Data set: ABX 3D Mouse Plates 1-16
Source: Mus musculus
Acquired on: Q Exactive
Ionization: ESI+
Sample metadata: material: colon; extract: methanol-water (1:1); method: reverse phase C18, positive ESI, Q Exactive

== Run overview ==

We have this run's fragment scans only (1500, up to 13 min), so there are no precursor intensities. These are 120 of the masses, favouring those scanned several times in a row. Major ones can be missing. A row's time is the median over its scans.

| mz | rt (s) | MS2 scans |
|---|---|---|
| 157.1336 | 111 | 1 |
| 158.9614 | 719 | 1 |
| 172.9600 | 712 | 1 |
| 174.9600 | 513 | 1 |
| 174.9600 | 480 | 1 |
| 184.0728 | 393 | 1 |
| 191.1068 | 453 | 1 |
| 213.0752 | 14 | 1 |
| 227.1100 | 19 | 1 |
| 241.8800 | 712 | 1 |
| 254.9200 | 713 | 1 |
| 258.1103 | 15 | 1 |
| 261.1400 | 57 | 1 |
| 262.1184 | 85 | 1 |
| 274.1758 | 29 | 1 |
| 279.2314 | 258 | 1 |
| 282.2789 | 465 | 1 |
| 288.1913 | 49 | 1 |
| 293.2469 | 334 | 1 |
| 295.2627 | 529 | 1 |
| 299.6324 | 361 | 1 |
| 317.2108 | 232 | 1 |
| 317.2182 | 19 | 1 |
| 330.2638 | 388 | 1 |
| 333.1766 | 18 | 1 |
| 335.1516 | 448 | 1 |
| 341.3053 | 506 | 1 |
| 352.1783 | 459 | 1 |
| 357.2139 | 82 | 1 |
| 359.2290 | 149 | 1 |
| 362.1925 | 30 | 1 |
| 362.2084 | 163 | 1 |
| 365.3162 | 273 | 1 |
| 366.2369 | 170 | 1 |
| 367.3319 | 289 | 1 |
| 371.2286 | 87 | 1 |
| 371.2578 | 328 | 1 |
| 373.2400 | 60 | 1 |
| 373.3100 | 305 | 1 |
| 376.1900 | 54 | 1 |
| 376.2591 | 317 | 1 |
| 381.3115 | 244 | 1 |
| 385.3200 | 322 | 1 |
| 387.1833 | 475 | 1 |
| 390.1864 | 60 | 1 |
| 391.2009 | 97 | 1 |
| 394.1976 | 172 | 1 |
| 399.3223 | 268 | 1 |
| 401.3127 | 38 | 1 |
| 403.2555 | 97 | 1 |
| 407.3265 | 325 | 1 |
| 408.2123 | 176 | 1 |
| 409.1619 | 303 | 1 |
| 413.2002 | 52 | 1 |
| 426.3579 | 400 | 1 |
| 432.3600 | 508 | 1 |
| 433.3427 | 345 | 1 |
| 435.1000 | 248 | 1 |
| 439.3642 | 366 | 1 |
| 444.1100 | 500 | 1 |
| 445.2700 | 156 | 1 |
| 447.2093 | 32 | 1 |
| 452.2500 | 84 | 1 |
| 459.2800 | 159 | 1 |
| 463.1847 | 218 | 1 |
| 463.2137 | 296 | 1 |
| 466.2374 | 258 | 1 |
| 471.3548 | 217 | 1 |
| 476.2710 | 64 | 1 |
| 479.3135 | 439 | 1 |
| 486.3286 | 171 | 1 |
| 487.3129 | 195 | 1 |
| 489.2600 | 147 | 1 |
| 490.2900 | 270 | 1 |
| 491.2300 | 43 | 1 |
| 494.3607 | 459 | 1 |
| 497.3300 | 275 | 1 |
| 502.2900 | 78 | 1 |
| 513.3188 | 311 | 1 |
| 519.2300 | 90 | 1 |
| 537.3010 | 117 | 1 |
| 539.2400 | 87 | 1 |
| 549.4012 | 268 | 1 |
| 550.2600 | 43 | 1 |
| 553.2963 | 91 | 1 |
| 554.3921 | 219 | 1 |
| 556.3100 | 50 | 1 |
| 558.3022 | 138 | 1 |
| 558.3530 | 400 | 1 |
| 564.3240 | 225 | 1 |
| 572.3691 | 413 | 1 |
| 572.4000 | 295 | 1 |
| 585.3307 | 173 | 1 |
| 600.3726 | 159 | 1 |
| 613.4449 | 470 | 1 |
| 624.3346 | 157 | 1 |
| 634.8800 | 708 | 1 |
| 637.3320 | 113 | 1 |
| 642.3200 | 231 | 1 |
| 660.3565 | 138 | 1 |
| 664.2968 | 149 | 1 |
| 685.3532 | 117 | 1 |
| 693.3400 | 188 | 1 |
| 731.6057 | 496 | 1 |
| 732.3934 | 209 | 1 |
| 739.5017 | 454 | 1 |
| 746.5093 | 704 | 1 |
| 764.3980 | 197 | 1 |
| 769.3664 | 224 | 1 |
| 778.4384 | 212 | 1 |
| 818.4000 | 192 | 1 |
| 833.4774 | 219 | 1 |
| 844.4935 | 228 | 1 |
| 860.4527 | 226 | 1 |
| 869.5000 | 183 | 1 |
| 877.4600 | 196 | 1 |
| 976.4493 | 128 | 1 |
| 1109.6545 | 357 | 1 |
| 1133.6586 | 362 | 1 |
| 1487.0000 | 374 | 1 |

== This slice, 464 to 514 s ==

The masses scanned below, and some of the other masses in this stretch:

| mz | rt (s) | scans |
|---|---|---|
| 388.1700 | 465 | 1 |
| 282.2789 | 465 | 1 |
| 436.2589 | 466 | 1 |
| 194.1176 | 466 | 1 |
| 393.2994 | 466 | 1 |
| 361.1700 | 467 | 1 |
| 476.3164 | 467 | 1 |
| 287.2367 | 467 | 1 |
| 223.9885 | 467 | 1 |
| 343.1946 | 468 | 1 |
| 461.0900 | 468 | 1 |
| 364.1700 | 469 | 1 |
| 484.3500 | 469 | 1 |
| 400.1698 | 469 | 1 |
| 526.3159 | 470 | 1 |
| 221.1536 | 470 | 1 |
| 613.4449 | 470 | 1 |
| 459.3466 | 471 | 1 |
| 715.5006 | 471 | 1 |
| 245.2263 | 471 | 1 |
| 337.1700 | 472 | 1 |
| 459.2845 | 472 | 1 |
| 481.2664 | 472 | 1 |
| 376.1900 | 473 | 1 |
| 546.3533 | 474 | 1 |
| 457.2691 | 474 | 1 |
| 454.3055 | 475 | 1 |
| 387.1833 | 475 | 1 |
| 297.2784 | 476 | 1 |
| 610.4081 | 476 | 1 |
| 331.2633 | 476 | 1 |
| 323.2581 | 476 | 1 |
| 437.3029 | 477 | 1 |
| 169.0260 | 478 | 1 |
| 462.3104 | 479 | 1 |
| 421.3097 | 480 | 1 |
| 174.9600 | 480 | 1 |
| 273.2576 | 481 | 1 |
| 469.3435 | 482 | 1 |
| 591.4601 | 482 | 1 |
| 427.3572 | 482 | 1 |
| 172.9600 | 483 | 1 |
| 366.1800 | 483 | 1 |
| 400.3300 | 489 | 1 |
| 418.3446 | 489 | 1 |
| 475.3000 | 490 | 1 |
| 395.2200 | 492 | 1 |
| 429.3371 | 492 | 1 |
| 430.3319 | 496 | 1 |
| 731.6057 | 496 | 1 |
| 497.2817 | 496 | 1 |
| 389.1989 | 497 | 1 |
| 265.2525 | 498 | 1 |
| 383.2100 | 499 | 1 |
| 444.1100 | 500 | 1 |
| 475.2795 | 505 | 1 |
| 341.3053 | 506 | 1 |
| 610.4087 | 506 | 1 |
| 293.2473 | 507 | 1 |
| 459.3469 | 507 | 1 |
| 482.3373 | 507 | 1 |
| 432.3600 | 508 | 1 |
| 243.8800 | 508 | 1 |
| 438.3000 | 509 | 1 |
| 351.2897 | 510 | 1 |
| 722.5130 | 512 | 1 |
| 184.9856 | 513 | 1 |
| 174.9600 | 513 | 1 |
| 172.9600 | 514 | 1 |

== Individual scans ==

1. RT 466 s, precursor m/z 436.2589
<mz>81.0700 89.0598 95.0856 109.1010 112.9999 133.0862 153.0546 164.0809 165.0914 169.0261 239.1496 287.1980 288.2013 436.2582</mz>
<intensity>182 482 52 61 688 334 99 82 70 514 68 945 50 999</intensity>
By mass alone: 153.0546 C8H9O3+, 133.0862 C6H13O3+, 109.1010 C8H13+, 95.0856 C7H11+, 89.0598 C4H9O2+, 81.0700 C6H9+. Possible markers: 133.0862 (polyethylene glycol unit), 89.0598 (polyethylene glycol unit). No formula scored well. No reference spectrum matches.

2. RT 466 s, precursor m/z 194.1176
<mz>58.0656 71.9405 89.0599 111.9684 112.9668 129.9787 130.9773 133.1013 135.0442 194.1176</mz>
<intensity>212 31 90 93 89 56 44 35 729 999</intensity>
Tentatively (4-carboxyphenyl)methyl-trimethylazanium, C[N+](C)(C)Cc1ccc(C(=O)O)cc1 (C11H16NO2, [M]+). Confidence 0.56.
Annotated peaks:
  194.1176 = C11H16NO2+ (precursor)
  135.0442 = C8H7O2+ (C3H9N lost)
  133.1013 = C10H13+ (CH3NO2 lost)
  58.0656 = C3H8N+
Possible structures for C11H16NO2 [M]+ (probability):
  56% (4-carboxyphenyl)methyl-trimethylazanium, C[N+](C)(C)Cc1ccc(C(=O)O)cc1
  6% (3-carboxyphenyl)methyl-trimethylazanium, C[N+](C)(C)Cc1cccc(C(=O)O)c1
  38% not listed

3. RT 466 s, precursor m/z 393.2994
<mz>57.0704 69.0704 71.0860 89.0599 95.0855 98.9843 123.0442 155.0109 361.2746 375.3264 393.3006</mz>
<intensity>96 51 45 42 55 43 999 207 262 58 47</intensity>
C24H41O4+; most likely C24H40O4 as [M+H]+. No structure assigned. Confidence 0.89.
Annotated peaks:
  393.3006 = C24H41O4+ (precursor)
  361.2746 = C23H37O3+ (CH4O lost)
  123.0442 = C7H7O2+
  95.0855 = C7H11+
  71.0860 = C5H11+
  69.0704 = C5H9+
  57.0704 = C4H9+
Possible structures for C24H40O4 [M+H]+ (probability):
  13% COC(=O)CCCCCCCCCCCCCCCCc1cc(O)cc(O)c1 (in silico)
  87% not listed

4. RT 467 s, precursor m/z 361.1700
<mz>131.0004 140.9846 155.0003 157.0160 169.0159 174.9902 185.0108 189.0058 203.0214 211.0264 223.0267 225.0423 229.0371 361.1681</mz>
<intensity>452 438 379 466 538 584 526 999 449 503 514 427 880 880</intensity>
Probably not a sample metabolite as such: nickel adduct ion, NiC17H35O2S+. Confidence 0.69.

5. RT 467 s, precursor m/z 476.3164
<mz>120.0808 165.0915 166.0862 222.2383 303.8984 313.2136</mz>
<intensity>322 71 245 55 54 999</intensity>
Ion formula probably C31H42NO3+.

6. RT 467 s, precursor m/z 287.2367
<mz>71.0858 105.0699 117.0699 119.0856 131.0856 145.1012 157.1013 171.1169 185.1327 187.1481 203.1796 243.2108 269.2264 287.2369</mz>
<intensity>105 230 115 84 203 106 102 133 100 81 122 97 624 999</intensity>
C20H31O+; most likely C20H32O2 as [M+H-H2O]+. No structure assigned. Confidence 0.86.
Annotated peaks:
  287.2369 = C20H31O+ (precursor)
  269.2264 = C20H29+ (H2O lost)
  243.2108 = C18H27+ (C2H4O lost)
  203.1796 = C15H23+ (C5H8O lost)
  187.1481 = C14H19+
  185.1327 = C14H17+
  171.1169 = C13H15+
  157.1013 = C12H13+
  145.1012 = C11H13+
  131.0856 = C10H11+
  119.0856 = C9H11+
  117.0699 = C9H9+
  105.0699 = C8H9+
  71.0858 = C5H11+

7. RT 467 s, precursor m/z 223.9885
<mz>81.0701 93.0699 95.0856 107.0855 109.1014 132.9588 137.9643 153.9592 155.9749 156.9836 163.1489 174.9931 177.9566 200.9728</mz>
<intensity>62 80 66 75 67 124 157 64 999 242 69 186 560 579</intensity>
Reads as inorganic or metal-containing ion. Confidence 0.80.

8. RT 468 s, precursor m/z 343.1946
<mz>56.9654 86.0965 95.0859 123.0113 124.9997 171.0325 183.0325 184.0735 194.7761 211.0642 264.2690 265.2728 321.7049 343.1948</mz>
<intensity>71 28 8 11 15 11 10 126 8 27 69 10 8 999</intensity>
By mass alone: 95.0859 C7H11+, 86.0965 C5H12N+. No formula scored well. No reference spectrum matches.

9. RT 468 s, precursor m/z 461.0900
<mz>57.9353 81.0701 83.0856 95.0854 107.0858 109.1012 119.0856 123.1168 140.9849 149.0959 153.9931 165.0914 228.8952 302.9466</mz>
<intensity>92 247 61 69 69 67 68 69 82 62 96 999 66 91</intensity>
By mass alone: 123.1168 C9H15+, 119.0856 C9H11+, 109.1012 C8H13+, 107.0858 C8H11+, 95.0854 C7H11+, 83.0856 C6H11+, 81.0701 C6H9+. No formula scored well. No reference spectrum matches.

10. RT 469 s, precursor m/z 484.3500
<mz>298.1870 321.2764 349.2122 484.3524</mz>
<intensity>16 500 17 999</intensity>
No formula scored well. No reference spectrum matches.

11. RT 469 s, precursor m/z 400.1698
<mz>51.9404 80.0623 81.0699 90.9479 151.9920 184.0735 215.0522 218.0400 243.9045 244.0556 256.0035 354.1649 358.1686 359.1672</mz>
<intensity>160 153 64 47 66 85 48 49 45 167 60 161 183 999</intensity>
Losses from the precursor: CH2O2 to 354.1649. By mass alone: 81.0699 C6H9+. No formula scored well. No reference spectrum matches.

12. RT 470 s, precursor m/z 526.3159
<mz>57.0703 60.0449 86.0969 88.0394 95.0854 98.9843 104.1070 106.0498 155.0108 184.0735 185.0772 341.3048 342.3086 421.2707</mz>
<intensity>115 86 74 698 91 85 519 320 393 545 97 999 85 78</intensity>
A weak lead: LPS 18:0, C24H48NO9P, [M+H]+. Confidence 0.91.
Annotated peaks:
  421.2707 = C21H42O6P+
  341.3048 = C21H41O3+
  184.0735 = C5H15NO4P+
  155.0108 = C3H8O5P+
  106.0498 = C3H8NO3+
  104.1070 = C5H14NO+
  98.9843 = H4O4P+
  95.0854 = C7H11+
  88.0394 = C3H6NO2+
  86.0969 = C5H12N+
  60.0449 = C2H6NO+
  57.0703 = C4H9+

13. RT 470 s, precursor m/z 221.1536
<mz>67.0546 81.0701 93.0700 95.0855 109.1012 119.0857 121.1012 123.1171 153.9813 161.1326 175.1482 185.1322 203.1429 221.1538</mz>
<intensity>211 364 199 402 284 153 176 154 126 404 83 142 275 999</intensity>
Composition C14H21O2+; not identified further. Confidence 1.00.
Annotated peaks:
  221.1538 = C14H21O2+ (precursor)
  203.1429 = C14H19O+ (H2O lost)
  185.1322 = C14H17+ (2 H2O lost)
  175.1482 = C13H19+ (CH2O2 lost)
  161.1326 = C12H17+ (C2H4O2 lost)
  123.1171 = C9H15+ (C5H6O2 lost)
  121.1012 = C9H13+
  119.0857 = C9H11+
  109.1012 = C8H13+
  95.0855 = C7H11+
  93.0700 = C7H9+
  81.0701 = C6H9+
  67.0546 = C5H7+

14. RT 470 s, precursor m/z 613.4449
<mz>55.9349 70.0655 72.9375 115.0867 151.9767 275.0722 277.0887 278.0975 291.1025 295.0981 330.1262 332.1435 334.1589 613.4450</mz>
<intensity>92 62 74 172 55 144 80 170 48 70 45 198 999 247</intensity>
By mass alone: 115.0867 C5H11N2O+, 70.0655 C4H8N+. No formula scored well. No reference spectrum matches.

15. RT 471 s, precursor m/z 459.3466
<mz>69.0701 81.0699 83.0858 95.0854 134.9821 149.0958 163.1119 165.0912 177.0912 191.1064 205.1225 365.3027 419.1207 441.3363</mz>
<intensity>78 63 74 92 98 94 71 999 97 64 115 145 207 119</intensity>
Composition C29H47O4+; not identified further. Confidence 1.00.
Annotated peaks:
  441.3363 = C29H45O3+ (H2O lost)
  205.1225 = C13H17O2+
  191.1064 = C12H15O2+
  177.0912 = C11H13O2+
  165.0912 = C10H13O2+
  163.1119 = C11H15O+
  149.0958 = C10H13O+
  95.0854 = C7H11+
  83.0858 = C6H11+
  81.0699 = C6H9+
  69.0701 = C5H9+

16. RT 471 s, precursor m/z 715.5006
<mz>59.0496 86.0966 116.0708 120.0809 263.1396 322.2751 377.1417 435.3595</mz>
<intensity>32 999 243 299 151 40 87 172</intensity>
C40H67N4O7+; most likely C40H66N4O7 as [M+H]+. No structure assigned. Confidence 0.94.
Annotated peaks:
  435.3595 = C26H47N2O3+
  322.2751 = C20H36NO2+
  263.1396 = C14H19N2O3+
  120.0809 = C8H10N+
  116.0708 = C5H10NO2+
  86.0966 = C5H12N+

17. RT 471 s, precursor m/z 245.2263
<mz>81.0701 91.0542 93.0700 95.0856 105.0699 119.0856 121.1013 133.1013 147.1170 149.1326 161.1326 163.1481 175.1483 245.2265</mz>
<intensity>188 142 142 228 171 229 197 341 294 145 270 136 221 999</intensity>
Composition C18H29+; not identified further. Confidence 1.00.
Annotated peaks:
  245.2265 = C18H29+ (precursor)
  175.1483 = C13H19+ (C5H10 lost)
  163.1481 = C12H19+ (C6H10 lost)
  161.1326 = C12H17+ (C6H12 lost)
  149.1326 = C11H17+ (C7H12 lost)
  147.1170 = C11H15+ (C7H14 lost)
  133.1013 = C10H13+
  121.1013 = C9H13+
  119.0856 = C9H11+
  105.0699 = C8H9+
  95.0856 = C7H11+
  93.0700 = C7H9+
  91.0542 = C7H7+
  81.0701 = C6H9+

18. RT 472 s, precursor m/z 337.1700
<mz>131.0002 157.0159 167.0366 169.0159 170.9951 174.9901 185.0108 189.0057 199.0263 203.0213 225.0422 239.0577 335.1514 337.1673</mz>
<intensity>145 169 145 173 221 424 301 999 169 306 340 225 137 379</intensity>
Probably not a sample metabolite as such: nickel adduct ion, NiC15H35O2S+. Confidence 0.66.

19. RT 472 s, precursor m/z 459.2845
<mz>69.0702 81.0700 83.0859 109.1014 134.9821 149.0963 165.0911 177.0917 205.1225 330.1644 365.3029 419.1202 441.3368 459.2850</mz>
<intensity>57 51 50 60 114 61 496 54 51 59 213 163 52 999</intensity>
By mass alone: 149.0963 C10H13O+, 109.1014 C8H13+, 83.0859 C6H11+, 81.0700 C6H9+, 69.0702 C5H9+. No formula scored well. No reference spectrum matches.

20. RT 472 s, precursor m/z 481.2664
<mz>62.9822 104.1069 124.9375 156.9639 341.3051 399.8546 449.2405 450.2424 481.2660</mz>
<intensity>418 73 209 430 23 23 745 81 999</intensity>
Losses from the precursor: CH4O to 449.2405. By mass alone: 104.1069 C5H14NO+. No formula scored well. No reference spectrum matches.

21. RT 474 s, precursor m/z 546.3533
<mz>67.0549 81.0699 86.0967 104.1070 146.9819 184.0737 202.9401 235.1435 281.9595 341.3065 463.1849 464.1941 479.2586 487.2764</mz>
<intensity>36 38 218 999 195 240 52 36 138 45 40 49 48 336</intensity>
C26H54NNaO7P+; most likely C26H54NO7P as [M+Na]+. No structure assigned. Confidence 0.94. Likely class: Glycerophospholipids.
Annotated peaks:
  341.3065 = C21H41O3+
  146.9819 = C2H5NaO4P+
  104.1070 = C5H14NO+
  86.0967 = C5H12N+

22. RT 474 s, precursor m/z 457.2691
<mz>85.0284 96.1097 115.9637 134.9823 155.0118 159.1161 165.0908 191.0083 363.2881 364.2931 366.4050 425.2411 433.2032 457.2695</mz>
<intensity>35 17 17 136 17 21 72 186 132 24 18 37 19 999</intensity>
C22H43NaO6P+; most likely C22H43O6P as [M+Na]+. No structure assigned. Confidence 0.88.
Annotated peaks:
  457.2695 = C22H43NaO6P+ (precursor)
  363.2881 = C21H40NaO3+ (CH3O3P lost)
  191.0083 = C4H9NaO5P+
  165.0908 = C10H13O2+
  159.1161 = C12H15+
  134.9823 = CH5NaO4P+
  85.0284 = C4H5O2+
Possible structures for C22H43O6P [M+Na]+ (probability):
  10% CCCCCCCCCCCCCCCCCC(=O)OCC1COP(=O)(OC)O1 (in silico)
  5% CCCCCCCCC=CCCCCCCCC1OCC(COP(=O)(O)OC)O1 (in silico)
  85% not listed

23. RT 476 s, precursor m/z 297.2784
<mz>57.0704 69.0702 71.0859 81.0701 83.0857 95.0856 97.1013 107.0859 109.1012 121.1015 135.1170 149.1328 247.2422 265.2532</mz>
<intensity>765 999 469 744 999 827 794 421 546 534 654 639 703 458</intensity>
A weak lead: FA 18:1 methyl ester, C19H36O2, [M+H]+. Confidence 0.65.
Annotated peaks:
  265.2532 = C18H33O+ (CH4O lost)
  247.2422 = C18H31+
  149.1328 = C11H17+
  135.1170 = C10H15+
  121.1015 = C9H13+
  109.1012 = C8H13+
  107.0859 = C8H11+
  97.1013 = C7H13+
  95.0856 = C7H11+
  83.0857 = C6H11+
  81.0701 = C6H9+
  71.0859 = C5H11+
  69.0702 = C5H9+
  57.0704 = C4H9+

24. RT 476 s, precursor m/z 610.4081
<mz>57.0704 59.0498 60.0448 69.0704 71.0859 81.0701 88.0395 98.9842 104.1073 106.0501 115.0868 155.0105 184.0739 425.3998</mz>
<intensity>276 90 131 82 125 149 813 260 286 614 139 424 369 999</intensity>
Lipid LPS 24:0 (C30H60NO9P, [M+H]+); chains and positions are not fixed. Confidence 0.90.
Annotated peaks:
  425.3998 = C27H53O3+
  184.0739 = C5H15NO4P+
  155.0105 = C3H8O5P+
  106.0501 = C3H8NO3+
  104.1073 = C5H14NO+
  98.9842 = H4O4P+
  88.0395 = C3H6NO2+
  81.0701 = C6H9+
  71.0859 = C5H11+
  69.0704 = C5H9+
  60.0448 = C2H6NO+
  59.0498 = C3H7O+
  57.0704 = C4H9+

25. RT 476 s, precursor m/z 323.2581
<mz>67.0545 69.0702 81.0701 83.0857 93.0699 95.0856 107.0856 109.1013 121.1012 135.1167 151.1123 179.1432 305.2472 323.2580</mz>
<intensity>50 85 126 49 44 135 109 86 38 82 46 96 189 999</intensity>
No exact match. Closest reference: FA 18:2;O ([M+H]+ 297.2424), shifted by +26.0157 (+C2H2). Likely C20H34O3, observed as [M+H]+. The formula is firmer than the structure.
Annotated peaks:
  323.2580 = C20H35O3+ (precursor)
  305.2472 = C20H33O2+ (H2O lost)
  179.1432 = C12H19O+
  151.1123 = C10H15O+
  135.1167 = C10H15+
  121.1012 = C9H13+
  109.1013 = C8H13+
  107.0856 = C8H11+
  95.0856 = C7H11+
  93.0699 = C7H9+
  83.0857 = C6H11+
  81.0701 = C6H9+
  69.0702 = C5H9+
  67.0545 = C5H7+

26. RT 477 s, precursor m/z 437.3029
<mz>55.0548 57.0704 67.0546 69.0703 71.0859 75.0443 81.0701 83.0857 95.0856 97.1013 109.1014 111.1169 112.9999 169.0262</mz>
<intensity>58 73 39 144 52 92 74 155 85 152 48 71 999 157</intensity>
Composition C27H42NaO3+; not identified further. This ion alone may not settle the call. Confidence 0.97.
Annotated peaks:
  169.0262 = C9H6NaO2+
  111.1169 = C8H15+
  109.1014 = C8H13+
  97.1013 = C7H13+
  95.0856 = C7H11+
  83.0857 = C6H11+
  81.0701 = C6H9+
  75.0443 = C3H7O2+
  71.0859 = C5H11+
  69.0703 = C5H9+
  57.0704 = C4H9+
  55.0548 = C4H7+

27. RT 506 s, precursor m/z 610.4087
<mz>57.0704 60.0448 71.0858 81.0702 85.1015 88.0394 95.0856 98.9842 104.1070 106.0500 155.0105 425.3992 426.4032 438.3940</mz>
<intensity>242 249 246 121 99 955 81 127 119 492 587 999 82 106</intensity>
Lipid LPS 24:0 (C30H60NO9P, [M+H]+); chains and positions are not fixed. Confidence 0.92.
Annotated peaks:
  438.3940 = C27H52NO3+
  425.3992 = C27H53O3+
  155.0105 = C3H8O5P+
  106.0500 = C3H8NO3+
  104.1070 = C5H14NO+
  98.9842 = H4O4P+
  95.0856 = C7H11+
  88.0394 = C3H6NO2+
  85.1015 = C6H13+
  81.0702 = C6H9+
  71.0858 = C5H11+
  60.0448 = C2H6NO+
  57.0704 = C4H9+

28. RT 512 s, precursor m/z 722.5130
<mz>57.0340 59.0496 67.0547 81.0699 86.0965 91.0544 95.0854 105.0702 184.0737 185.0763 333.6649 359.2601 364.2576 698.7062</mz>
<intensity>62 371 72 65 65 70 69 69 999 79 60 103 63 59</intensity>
Composition C41H73NO7P+; not identified further. Confidence 0.99.
Annotated peaks:
  359.2601 = C23H35O3+
  184.0737 = C5H15NO4P+
  105.0702 = C8H9+
  95.0854 = C7H11+
  91.0544 = C7H7+
  86.0965 = C5H12N+
  81.0699 = C6H9+
  67.0547 = C5H7+
  59.0496 = C3H7O+
  57.0340 = C3H5O+

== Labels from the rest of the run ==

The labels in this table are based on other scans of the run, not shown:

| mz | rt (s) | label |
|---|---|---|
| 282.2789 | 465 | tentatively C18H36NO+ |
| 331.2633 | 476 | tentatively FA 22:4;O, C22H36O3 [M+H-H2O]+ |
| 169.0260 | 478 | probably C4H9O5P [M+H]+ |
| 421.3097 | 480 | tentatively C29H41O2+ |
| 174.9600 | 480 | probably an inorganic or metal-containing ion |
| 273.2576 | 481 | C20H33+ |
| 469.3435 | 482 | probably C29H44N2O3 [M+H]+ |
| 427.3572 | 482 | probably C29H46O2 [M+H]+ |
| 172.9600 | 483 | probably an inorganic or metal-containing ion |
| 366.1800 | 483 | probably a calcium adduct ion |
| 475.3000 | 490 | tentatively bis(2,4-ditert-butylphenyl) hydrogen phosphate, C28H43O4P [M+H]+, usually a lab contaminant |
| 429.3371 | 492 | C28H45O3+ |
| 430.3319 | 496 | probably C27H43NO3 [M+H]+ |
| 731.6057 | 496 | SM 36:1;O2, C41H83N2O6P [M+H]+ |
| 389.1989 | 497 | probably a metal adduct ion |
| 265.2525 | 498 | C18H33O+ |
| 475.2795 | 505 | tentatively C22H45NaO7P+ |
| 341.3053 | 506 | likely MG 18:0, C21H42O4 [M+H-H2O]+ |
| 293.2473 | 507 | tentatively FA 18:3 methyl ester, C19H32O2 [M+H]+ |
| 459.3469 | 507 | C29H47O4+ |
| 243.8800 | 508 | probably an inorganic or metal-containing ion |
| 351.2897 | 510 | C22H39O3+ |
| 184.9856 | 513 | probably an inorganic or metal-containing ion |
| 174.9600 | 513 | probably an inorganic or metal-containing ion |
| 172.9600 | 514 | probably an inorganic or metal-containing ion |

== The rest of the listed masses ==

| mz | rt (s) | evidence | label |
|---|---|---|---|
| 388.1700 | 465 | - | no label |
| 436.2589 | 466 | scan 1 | no label |
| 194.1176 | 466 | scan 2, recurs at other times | tentatively (4-carboxyphenyl)methyl-trimethylazanium, C11H16NO2 [M]+, usually a lab contaminant (perhaps background, or a peak's tail) |
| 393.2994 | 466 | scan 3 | probably C24H40O4 [M+H]+ |
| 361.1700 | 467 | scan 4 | probably a nickel adduct ion |
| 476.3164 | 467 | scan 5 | tentatively C31H42NO3+ |
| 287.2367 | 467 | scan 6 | probably C20H32O2 [M+H-H2O]+ |
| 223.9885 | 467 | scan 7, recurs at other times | probably an inorganic or metal-containing ion (perhaps background, or a peak's tail) |
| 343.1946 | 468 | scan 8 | no label |
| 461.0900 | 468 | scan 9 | no label |
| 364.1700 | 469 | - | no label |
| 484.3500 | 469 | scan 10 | no label |
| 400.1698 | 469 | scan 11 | no label |
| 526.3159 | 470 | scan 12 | tentatively LPS 18:0, C24H48NO9P [M+H]+ |
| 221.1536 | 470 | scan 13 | C14H21O2+ |
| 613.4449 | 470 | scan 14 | no label |
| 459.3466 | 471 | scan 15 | C29H47O4+ |
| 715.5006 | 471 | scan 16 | probably C40H66N4O7 [M+H]+ |
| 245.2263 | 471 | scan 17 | C18H29+ |
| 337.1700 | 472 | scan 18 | probably a nickel adduct ion |
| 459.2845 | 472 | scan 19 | no label |
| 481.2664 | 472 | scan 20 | no label |
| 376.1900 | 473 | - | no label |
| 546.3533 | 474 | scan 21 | probably C26H54NO7P [M+Na]+ |
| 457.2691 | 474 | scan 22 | probably C22H43O6P [M+Na]+ |
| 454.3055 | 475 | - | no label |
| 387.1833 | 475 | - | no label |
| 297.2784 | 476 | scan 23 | tentatively FA 18:1 methyl ester, C19H36O2 [M+H]+ |
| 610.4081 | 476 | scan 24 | LPS 24:0, C30H60NO9P [M+H]+ |
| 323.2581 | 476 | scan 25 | probably C20H34O3 [M+H]+ |
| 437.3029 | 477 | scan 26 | probably C27H42NaO3+ |
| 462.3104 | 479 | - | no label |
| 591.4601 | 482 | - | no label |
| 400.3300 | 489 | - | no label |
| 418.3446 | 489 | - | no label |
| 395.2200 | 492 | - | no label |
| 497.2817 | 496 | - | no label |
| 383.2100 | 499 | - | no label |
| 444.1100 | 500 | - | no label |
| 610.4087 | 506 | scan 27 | LPS 24:0, C30H60NO9P [M+H]+ |
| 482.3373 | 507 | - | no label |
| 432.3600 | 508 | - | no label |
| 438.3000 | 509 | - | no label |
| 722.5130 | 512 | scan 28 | C41H73NO7P+ |